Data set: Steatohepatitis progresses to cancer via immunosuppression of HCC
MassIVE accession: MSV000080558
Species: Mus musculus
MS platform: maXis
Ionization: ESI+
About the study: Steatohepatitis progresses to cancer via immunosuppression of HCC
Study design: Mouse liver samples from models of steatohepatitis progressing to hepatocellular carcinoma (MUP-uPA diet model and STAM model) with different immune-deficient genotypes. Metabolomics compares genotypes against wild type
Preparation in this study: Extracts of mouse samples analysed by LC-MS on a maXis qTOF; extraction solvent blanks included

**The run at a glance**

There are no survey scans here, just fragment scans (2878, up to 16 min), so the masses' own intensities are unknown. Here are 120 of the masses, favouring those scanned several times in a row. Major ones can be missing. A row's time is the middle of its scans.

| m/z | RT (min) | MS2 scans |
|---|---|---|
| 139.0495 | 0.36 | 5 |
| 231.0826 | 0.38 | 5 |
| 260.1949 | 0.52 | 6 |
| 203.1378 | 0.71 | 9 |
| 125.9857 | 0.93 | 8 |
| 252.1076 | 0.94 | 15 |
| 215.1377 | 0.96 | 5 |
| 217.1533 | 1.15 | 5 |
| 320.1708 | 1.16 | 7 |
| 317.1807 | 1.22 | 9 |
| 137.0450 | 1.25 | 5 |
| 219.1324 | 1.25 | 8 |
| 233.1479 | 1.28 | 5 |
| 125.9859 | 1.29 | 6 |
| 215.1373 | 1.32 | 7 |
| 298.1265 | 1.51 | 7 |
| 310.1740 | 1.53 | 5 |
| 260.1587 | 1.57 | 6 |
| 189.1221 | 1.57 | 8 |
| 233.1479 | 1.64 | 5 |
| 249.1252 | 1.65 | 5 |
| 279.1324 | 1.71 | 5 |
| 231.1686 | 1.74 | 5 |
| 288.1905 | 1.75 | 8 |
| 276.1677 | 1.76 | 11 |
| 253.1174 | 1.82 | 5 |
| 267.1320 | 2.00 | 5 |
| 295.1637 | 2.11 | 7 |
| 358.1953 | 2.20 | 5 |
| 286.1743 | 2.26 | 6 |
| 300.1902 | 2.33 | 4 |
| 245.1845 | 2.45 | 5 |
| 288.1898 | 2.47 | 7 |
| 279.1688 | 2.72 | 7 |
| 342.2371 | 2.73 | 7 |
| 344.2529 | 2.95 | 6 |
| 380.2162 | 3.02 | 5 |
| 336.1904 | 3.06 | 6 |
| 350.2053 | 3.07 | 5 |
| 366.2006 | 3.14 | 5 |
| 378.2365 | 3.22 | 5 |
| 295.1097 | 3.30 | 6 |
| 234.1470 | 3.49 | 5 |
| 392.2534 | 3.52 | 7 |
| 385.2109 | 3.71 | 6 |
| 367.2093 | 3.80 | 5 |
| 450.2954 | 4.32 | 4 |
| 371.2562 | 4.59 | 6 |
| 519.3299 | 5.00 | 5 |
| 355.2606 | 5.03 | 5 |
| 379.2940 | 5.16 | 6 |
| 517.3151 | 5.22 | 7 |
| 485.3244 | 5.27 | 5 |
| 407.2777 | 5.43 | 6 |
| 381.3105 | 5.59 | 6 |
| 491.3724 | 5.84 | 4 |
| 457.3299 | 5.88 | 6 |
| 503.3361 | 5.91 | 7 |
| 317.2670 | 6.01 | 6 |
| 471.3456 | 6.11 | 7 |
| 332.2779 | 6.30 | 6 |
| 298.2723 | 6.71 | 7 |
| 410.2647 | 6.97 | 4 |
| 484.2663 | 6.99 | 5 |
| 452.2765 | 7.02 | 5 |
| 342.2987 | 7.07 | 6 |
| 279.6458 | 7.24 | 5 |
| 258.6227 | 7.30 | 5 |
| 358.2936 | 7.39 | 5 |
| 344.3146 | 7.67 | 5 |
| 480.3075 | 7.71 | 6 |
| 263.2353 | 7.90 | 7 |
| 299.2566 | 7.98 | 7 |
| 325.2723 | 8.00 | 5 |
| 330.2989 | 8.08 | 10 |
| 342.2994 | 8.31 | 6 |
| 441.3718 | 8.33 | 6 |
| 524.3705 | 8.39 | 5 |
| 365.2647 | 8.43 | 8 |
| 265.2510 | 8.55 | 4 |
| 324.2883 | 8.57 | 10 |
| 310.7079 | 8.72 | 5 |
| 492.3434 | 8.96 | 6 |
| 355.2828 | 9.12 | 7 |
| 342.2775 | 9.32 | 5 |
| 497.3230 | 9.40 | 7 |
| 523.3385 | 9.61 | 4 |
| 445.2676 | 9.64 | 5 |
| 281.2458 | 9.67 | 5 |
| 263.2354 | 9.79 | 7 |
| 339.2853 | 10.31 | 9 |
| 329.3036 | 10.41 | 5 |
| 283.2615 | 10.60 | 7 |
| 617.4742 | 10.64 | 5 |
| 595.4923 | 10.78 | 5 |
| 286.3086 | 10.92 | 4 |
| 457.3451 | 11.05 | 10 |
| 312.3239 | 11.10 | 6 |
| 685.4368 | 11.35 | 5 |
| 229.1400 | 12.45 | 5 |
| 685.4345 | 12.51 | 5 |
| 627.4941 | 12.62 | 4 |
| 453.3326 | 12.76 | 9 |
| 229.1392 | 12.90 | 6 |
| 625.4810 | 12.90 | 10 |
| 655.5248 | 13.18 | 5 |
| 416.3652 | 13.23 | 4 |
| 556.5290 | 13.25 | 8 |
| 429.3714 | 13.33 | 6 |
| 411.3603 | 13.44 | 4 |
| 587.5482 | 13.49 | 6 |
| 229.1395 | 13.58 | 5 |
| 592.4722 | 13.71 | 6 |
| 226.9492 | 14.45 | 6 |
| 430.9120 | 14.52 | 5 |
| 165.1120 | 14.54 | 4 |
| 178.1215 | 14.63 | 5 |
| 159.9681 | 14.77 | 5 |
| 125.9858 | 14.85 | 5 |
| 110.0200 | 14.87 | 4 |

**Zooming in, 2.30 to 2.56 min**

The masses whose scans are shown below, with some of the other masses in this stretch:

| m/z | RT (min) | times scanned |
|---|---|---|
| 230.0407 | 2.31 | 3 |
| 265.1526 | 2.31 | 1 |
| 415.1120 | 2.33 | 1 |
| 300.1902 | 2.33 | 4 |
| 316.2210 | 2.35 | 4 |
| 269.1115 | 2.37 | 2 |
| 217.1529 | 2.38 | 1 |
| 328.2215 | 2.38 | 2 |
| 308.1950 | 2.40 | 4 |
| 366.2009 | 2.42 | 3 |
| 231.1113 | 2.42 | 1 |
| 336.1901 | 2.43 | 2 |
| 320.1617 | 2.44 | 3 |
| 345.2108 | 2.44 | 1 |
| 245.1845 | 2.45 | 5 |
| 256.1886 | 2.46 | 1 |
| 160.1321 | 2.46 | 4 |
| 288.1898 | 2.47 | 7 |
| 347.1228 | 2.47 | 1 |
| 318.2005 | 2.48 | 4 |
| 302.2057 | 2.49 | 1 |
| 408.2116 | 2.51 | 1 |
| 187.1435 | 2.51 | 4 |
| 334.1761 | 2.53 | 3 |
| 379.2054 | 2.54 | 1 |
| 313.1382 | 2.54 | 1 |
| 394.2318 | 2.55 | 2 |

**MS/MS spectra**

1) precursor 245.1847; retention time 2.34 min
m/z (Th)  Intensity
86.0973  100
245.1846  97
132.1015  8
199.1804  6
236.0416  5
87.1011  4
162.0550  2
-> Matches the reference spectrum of Leucylleucine. Formula C12H24N2O3, ion [M+H]+, structure CC(C)CC(N)C(=O)NC(CC(C)C)C(=O)O. Ambiguous: H-Leu-Ile-OH (CCC(C)C(NC(=O)C(N)CC(C)C)C(=O)O) fits too. Compound class: Carboxylic acids and derivatives.
Assigned peaks: 86.0973 = C5H12N+; 132.1015 = C6H14NO2+; 199.1804 = C11H23N2O+; 245.1846 = precursor

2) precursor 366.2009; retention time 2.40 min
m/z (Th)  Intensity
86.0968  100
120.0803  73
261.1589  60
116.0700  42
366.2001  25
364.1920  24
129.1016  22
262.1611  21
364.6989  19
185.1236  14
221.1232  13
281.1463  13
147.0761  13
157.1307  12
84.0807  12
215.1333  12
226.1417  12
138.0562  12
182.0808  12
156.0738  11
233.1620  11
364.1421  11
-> Tentative composition C18H28N3O5+.
Structure candidates for C18H27N3O5 [M+H]+, most likely first: Leu-Ser-Phe, CC(C)CC(N)C(=O)NC(CO)C(=O)NC(Cc1ccccc1)C(=O)O, p=0.17; Leu-Phe-Ser, CC(C)CC(N)C(=O)NC(Cc1ccccc1)C(=O)NC(CO)C(=O)O, p=0.11; Ile-Ala-Tyr, CCC(C)C(N)C(=O)NC(C)C(=O)NC(Cc1ccc(O)cc1)C(=O)O, p=0.06; Ser-Leu-Phe, CC(C)CC(NC(=O)C(N)CO)C(=O)NC(Cc1ccccc1)C(=O)O, p=0.06; Phe-Leu-Ser, CC(C)CC(NC(=O)C(N)Cc1ccccc1)C(=O)NC(CO)C(=O)O, p=0.06; none of these, p=0.54
Assigned peaks: 84.0807 = C5H10N+; 86.0968 = C5H12N+; 116.0700 = C5H10NO2+; 120.0803 = C8H10N+; 129.1016 = C6H13N2O+; 147.0761 = C5H11N2O3+; 182.0808 = C9H12NO3+; 226.1417 = C12H20NO3+; 233.1620 = C14H21N2O+; 261.1589 = C15H21N2O2+; 281.1463 = C14H21N2O4+; 366.2001 = precursor

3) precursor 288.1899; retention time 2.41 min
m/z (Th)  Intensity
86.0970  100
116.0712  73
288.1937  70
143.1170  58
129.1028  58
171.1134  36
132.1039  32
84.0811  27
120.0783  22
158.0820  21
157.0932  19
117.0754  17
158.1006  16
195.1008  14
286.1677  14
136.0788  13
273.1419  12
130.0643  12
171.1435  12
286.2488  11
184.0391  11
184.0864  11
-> Fragments with one fitting formula: 129.1028 C6H13N2O+, 116.0712 C5H10NO2+, 86.0970 C5H12N+, 84.0811 C5H10N+. Often a marker: 86.0970 (leucine or isoleucine immonium), 84.0811 (lysine or pipecolate immonium); isomers are possible. Tentative formulas, best first: C13H26N3O4+ 0.20.

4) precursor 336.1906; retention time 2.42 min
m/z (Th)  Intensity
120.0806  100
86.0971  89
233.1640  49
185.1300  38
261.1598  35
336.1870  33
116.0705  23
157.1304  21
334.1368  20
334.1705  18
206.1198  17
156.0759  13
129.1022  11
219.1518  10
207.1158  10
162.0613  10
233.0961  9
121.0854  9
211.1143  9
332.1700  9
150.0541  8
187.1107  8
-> Tentative composition C17H26N3O4+.
Structure candidates for C17H25N3O4 [M+H]+, most likely first: Leu-Phe-Gly, CC(C)CC(N)C(=O)NC(Cc1ccccc1)C(=O)NCC(=O)O, p=0.15; Phe-Ile-Gly, CCC(C)C(NC(=O)C(N)Cc1ccccc1)C(=O)NCC(=O)O, p=0.06; Gly-Leu-Phe, CC(C)CC(NC(=O)CN)C(=O)NC(Cc1ccccc1)C(=O)O, p=0.06; Phe-Leu-Gly, CC(C)CC(NC(=O)C(N)Cc1ccccc1)C(=O)NCC(=O)O, p=0.05; Leu-Gly-Phe, CC(C)CC(N)C(=O)NCC(=O)NC(Cc1ccccc1)C(=O)O, p=0.04; none of these, p=0.64
Assigned peaks: 86.0971 = C5H12N+; 116.0705 = C5H10NO2+; 120.0806 = C8H10N+; 129.1022 = C6H13N2O+; 150.0541 = C8H8NO2+; 156.0759 = C6H10N3O2+; 185.1300 = C14H17+; 187.1107 = C13H15O+; 207.1158 = C16H15+; 233.1640 = C14H21N2O+; 261.1598 = C15H21N2O2+; 336.1870 = precursor

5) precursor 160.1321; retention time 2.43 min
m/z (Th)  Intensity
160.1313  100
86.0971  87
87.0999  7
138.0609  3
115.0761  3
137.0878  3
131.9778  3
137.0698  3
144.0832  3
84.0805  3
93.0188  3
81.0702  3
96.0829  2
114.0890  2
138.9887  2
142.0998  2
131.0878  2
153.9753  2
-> Ion formula C8H18NO2+; adduct and structure open. This scan alone may not settle the call.
Assigned peaks: 86.0971 = C5H12N+; 160.1313 = precursor

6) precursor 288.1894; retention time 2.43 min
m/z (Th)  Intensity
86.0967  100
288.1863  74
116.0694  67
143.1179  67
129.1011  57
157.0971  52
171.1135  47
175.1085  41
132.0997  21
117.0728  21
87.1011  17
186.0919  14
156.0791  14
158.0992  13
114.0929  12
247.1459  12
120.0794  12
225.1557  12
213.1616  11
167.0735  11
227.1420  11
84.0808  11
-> Fragments with one fitting formula: 143.1179 C7H15N2O+, 116.0694 C5H10NO2+, 86.0967 C5H12N+, 84.0808 C5H10N+. Often a marker: 86.0967 (leucine or isoleucine immonium); isomers are possible.

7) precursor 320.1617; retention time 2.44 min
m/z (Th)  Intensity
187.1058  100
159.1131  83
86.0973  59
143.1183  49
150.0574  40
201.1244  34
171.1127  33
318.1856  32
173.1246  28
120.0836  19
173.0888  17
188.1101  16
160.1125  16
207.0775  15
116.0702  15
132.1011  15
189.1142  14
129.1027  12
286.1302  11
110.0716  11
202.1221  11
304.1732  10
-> Ion C16H22N3O4+, likely [M+H]+ of C16H21N3O4; structure open. This scan alone may not settle the call.
Structure candidates for C16H21N3O4 [M+H]+, most likely first: Gly-Phe-Pro, NCC(=O)NC(Cc1ccccc1)C(=O)N1CCCC1C(=O)O, p=0.07; Gly-Pro-Phe, NCC(=O)N1CCCC1C(=O)NC(Cc1ccccc1)C(=O)O, p=0.07; none of these, p=0.86
Assigned peaks: 86.0973 = C5H12N+; 110.0716 = C5H8N3+; 116.0702 = C5H10NO2+; 129.1027 = C6H13N2O+; 132.1011 = C6H14NO2+; 143.1183 = C7H15N2O+; 159.1131 = C7H15N2O2+; 160.1125 = C11H14N+; 171.1127 = C8H15N2O2+; 187.1058 = C8H15N2O3+; 202.1221 = C13H16NO+

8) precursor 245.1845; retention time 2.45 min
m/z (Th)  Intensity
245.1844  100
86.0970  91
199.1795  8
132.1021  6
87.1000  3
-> Neutral formula C12H24N2O3 ([M+H]+); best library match Leucylleucine, SMILES CC(C)CC(N)C(=O)NC(CC(C)C)C(=O)O. The isomer H-Leu-Ile-OH (CCC(C)C(NC(=O)C(N)CC(C)C)C(=O)O) fits about as well.
Assigned peaks: 86.0970 = C5H12N+; 132.1021 = C6H14NO2+; 199.1795 = C11H23N2O+; 245.1844 = precursor

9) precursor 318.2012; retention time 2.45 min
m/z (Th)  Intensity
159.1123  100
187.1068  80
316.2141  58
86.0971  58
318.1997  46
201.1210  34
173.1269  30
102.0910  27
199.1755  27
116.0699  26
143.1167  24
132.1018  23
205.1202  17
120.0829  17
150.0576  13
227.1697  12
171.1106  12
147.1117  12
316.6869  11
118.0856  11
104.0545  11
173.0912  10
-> Tentative composition C14H28N3O5+. Likely class: Carboxylic acids and derivatives.
Assigned peaks: 86.0971 = C5H12N+; 102.0910 = C5H12NO+; 116.0699 = C5H10NO2+; 118.0856 = C5H12NO2+; 132.1018 = C6H14NO2+; 143.1167 = C7H15N2O+; 147.1117 = C6H15N2O2+; 159.1123 = C7H15N2O2+; 171.1106 = C8H15N2O2+; 173.0912 = C7H13N2O3+; 173.1269 = C8H17N2O2+; 187.1068 = C8H15N2O3+; 201.1210 = C9H17N2O3+; 205.1202 = C13H17O2+; 318.1997 = precursor

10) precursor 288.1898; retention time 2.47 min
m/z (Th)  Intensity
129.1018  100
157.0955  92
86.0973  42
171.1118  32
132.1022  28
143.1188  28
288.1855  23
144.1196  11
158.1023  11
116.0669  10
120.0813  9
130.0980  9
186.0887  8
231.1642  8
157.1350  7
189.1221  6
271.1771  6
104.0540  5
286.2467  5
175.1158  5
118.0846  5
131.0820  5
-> Ion C13H26N3O4+, likely [M+H]+ of C13H25N3O4; structure open.
Structure candidates for C13H25N3O4 [M+H]+, most likely first: Gly-Val-Leu, CC(C)CC(NC(=O)C(NC(=O)CN)C(C)C)C(=O)O, p=0.16; Gly-Leu-Val, CC(C)CC(NC(=O)CN)C(=O)NC(C(=O)O)C(C)C, p=0.11; Gly-Val-Ile, CCC(C)C(NC(=O)C(NC(=O)CN)C(C)C)C(=O)O, p=0.09; Gly-Ile-Val, CCC(C)C(NC(=O)CN)C(=O)NC(C(=O)O)C(C)C, p=0.07; none of these, p=0.57
Assigned peaks: 86.0973 = C5H12N+; 118.0846 = C5H12NO2+; 120.0813 = C8H10N+; 129.1018 = C6H13N2O+; 131.0820 = C5H11N2O2+; 132.1022 = C6H14NO2+; 157.0955 = C7H13N2O2+; 171.1118 = C8H15N2O2+; 189.1221 = C8H17N2O3+

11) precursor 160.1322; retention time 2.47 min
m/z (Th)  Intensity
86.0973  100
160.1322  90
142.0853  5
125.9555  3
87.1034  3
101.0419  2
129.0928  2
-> Ion formula C8H18NO2+; adduct and structure open.
Assigned peaks: 86.0973 = C5H12N+; 160.1322 = precursor

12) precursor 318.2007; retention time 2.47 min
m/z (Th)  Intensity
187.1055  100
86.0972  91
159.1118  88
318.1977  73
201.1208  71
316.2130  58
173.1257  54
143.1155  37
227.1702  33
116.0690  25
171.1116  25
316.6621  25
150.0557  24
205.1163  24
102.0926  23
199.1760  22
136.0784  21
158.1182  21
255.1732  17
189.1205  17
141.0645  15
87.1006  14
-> Ion C14H28N3O5+, likely [M+H]+ of C14H27N3O5; structure open. This scan alone may not settle the call.
Structure candidates for C14H27N3O5 [M+H]+, most likely first: Leu-Ser-Val, CC(C)CC(N)C(=O)NC(CO)C(=O)NC(C(=O)O)C(C)C, p=0.11; Ser-Val-Ile, CCC(C)C(NC(=O)C(NC(=O)C(N)CO)C(C)C)C(=O)O, p=0.09; Ile-Ser-Val, CCC(C)C(N)C(=O)NC(CO)C(=O)NC(C(=O)O)C(C)C, p=0.06; Ser-Ile-Val, CCC(C)C(NC(=O)C(N)CO)C(=O)NC(C(=O)O)C(C)C, p=0.06; Val-Ser-Ile, CCC(C)C(NC(=O)C(CO)NC(=O)C(N)C(C)C)C(=O)O, p=0.05; none of these, p=0.63
Assigned peaks: 86.0972 = C5H12N+; 116.0690 = C5H10NO2+; 141.0645 = C6H9N2O2+; 159.1118 = C7H15N2O2+; 171.1116 = C8H15N2O2+; 187.1055 = C8H15N2O3+; 201.1208 = C9H17N2O3+; 205.1163 = C8H17N2O4+; 318.1977 = precursor

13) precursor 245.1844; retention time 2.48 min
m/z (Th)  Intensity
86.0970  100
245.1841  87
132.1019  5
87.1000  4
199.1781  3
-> Ion formula C12H25N2O3+; adduct and structure open. Likely class: Carboxylic acids and derivatives.
Assigned peaks: 86.0970 = C5H12N+; 132.1019 = C6H14NO2+; 245.1841 = precursor

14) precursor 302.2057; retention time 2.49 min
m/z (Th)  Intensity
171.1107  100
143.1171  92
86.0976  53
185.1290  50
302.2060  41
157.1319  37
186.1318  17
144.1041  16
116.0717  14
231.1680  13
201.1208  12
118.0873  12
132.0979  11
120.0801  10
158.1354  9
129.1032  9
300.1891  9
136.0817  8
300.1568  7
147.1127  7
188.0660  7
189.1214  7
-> Ion C14H28N3O4+, likely [M+H]+ of C14H27N3O4; structure open.
Structure candidates for C14H27N3O4 [M+H]+, most likely first: Ala-Leu-Val, CC(C)CC(NC(=O)C(C)N)C(=O)NC(C(=O)O)C(C)C, p=0.17; Ala-Ile-Val, CCC(C)C(NC(=O)C(C)N)C(=O)NC(C(=O)O)C(C)C, p=0.09; Ala-Val-Leu, CC(C)CC(NC(=O)C(NC(=O)C(C)N)C(C)C)C(=O)O, p=0.03; none of these, p=0.71
Assigned peaks: 120.0801 = C8H10N+; 143.1171 = C7H15N2O+; 147.1127 = C6H15N2O2+; 157.1319 = C8H17N2O+; 171.1107 = C8H15N2O2+; 185.1290 = C9H17N2O2+; 188.0660 = C6H10N3O4+; 189.1214 = C8H17N2O3+; 201.1208 = C9H17N2O3+; 231.1680 = C11H23N2O3+; 302.2060 = precursor

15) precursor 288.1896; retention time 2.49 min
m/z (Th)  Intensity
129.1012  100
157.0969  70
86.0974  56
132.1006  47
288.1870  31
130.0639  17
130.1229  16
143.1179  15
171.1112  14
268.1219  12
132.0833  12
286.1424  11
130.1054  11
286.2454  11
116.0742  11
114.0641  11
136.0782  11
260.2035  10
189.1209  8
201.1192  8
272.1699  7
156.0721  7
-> Tentative composition C13H26N3O4+.
Structure candidates for C13H25N3O4 [M+H]+, most likely first: Gly-Val-Leu, CC(C)CC(NC(=O)C(NC(=O)CN)C(C)C)C(=O)O, p=0.14; Gly-Val-Ile, CCC(C)C(NC(=O)C(NC(=O)CN)C(C)C)C(=O)O, p=0.06; Val-Gly-Ile, CCC(C)C(NC(=O)CNC(=O)C(N)C(C)C)C(=O)O, p=0.05; none of these, p=0.75
Assigned peaks: 129.1012 = C6H13N2O+; 130.0639 = C9H8N+; 130.1229 = C7H16NO+; 132.1006 = C6H14NO2+; 143.1179 = C7H15N2O+; 157.0969 = C7H13N2O2+; 171.1112 = C8H15N2O2+; 189.1209 = C8H17N2O3+; 288.1870 = precursor

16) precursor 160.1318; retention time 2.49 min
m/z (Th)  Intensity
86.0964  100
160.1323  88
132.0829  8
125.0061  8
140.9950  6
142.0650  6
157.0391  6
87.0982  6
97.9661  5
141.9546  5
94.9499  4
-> Tentative composition C8H18NO2+.
Assigned peaks: 86.0964 = C5H12N+; 160.1323 = precursor

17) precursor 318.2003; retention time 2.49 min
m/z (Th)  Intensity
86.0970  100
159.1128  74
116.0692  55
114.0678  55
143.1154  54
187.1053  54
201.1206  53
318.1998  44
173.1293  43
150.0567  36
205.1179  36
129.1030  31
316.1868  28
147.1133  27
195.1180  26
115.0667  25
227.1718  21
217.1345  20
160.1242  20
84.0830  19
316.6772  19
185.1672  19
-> Ion formula C14H28N3O5+; adduct and structure open. This scan alone may not settle the call.

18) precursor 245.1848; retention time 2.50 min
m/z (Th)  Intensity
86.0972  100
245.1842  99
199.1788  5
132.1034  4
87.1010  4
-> Ion formula C12H25N2O3+; adduct and structure open. Likely class: Carboxylic acids and derivatives.
Assigned peaks: 86.0972 = C5H12N+; 199.1788 = C11H23N2O+; 245.1842 = precursor

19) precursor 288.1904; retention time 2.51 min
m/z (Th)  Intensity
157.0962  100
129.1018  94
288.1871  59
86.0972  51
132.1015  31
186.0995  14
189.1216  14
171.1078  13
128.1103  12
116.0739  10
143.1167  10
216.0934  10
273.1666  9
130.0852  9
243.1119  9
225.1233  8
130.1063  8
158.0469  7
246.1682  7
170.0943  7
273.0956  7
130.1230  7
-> Fragments with one fitting formula: 130.1230 C7H16NO+, 86.0972 C5H12N+. Often a marker: 86.0972 (leucine or isoleucine immonium); isomers are possible. Tentative formulas, best first: C13H26N3O4+ 0.25.

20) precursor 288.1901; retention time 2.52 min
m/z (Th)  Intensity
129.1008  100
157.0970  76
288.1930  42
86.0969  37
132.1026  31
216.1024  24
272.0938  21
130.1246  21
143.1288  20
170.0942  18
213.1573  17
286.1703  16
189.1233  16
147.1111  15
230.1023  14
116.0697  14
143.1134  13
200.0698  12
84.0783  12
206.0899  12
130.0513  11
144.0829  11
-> Tentative composition C13H26N3O4+.
Structure candidates for C13H25N3O4 [M+H]+, most likely first: Gly-Val-Ile, CCC(C)C(NC(=O)C(NC(=O)CN)C(C)C)C(=O)O, p=0.09; Gly-Val-Leu, CC(C)CC(NC(=O)C(NC(=O)CN)C(C)C)C(=O)O, p=0.09; none of these, p=0.82
Assigned peaks: 86.0969 = C5H12N+; 116.0697 = C5H10NO2+; 129.1008 = C6H13N2O+; 132.1026 = C6H14NO2+; 147.1111 = C6H15N2O2+; 157.0970 = C7H13N2O2+; 170.0942 = C12H12N+; 189.1233 = C8H17N2O3+; 213.1573 = C11H21N2O2+; 288.1930 = precursor

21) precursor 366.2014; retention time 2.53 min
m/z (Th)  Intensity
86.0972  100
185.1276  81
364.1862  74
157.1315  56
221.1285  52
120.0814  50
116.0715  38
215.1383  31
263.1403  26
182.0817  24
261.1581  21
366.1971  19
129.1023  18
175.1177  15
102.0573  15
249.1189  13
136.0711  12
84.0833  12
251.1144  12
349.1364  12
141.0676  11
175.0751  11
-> Tentative composition C18H28N3O5+.
Structure candidates for C18H27N3O5 [M+H]+, most likely first: Leu-Ala-Tyr, CC(C)CC(N)C(=O)NC(C)C(=O)NC(Cc1ccc(O)cc1)C(=O)O, p=0.18; Ile-Ala-Tyr, CCC(C)C(N)C(=O)NC(C)C(=O)NC(Cc1ccc(O)cc1)C(=O)O, p=0.05; Leu-Ser-Phe, CC(C)CC(N)C(=O)NC(CO)C(=O)NC(Cc1ccccc1)C(=O)O, p=0.04; Ala-Leu-Tyr, CC(C)CC(NC(=O)C(C)N)C(=O)NC(Cc1ccc(O)cc1)C(=O)O, p=0.04; none of these, p=0.69
Assigned peaks: 86.0972 = C5H12N+; 120.0814 = C8H10N+; 129.1023 = C6H13N2O+; 136.0711 = C3H10N3O3+; 157.1315 = C8H17N2O+; 175.0751 = C11H11O2+; 182.0817 = C9H12NO3+; 185.1276 = C9H17N2O2+; 215.1383 = C10H19N2O3+; 221.1285 = C12H17N2O2+; 261.1581 = C15H21N2O2+; 366.1971 = precursor

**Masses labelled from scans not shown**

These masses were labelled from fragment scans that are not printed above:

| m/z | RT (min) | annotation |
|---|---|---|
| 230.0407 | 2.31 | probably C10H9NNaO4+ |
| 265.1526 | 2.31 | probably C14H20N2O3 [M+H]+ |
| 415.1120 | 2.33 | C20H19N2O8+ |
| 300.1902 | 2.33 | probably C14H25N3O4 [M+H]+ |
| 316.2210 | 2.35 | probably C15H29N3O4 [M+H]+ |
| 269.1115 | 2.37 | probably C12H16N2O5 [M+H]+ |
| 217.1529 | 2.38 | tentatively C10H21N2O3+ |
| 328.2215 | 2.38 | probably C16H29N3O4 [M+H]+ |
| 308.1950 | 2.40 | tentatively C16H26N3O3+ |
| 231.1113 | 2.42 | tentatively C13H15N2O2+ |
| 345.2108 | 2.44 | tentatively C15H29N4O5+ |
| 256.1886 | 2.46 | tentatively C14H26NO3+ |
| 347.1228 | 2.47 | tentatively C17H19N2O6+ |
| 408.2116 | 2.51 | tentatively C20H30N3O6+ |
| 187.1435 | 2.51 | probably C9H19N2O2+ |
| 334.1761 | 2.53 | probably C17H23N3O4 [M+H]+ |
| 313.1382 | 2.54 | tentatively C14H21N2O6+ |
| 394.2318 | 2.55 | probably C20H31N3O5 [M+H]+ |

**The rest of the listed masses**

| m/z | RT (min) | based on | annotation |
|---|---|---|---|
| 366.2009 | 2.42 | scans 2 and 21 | tentatively C18H28N3O5+ |
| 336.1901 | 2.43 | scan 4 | tentatively C17H26N3O4+ |
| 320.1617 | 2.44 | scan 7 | probably C16H21N3O4 [M+H]+ |
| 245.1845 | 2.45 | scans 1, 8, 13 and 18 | putatively Leucylleucine or an isomer, C12H24N2O3 [M+H]+ |
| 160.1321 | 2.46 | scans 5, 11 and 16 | probably C8H18NO2+ |
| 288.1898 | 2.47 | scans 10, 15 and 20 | probably C13H25N3O4 [M+H]+ |
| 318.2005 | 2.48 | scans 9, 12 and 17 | probably C14H27N3O5 [M+H]+ |
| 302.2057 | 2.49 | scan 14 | probably C14H27N3O4 [M+H]+ |
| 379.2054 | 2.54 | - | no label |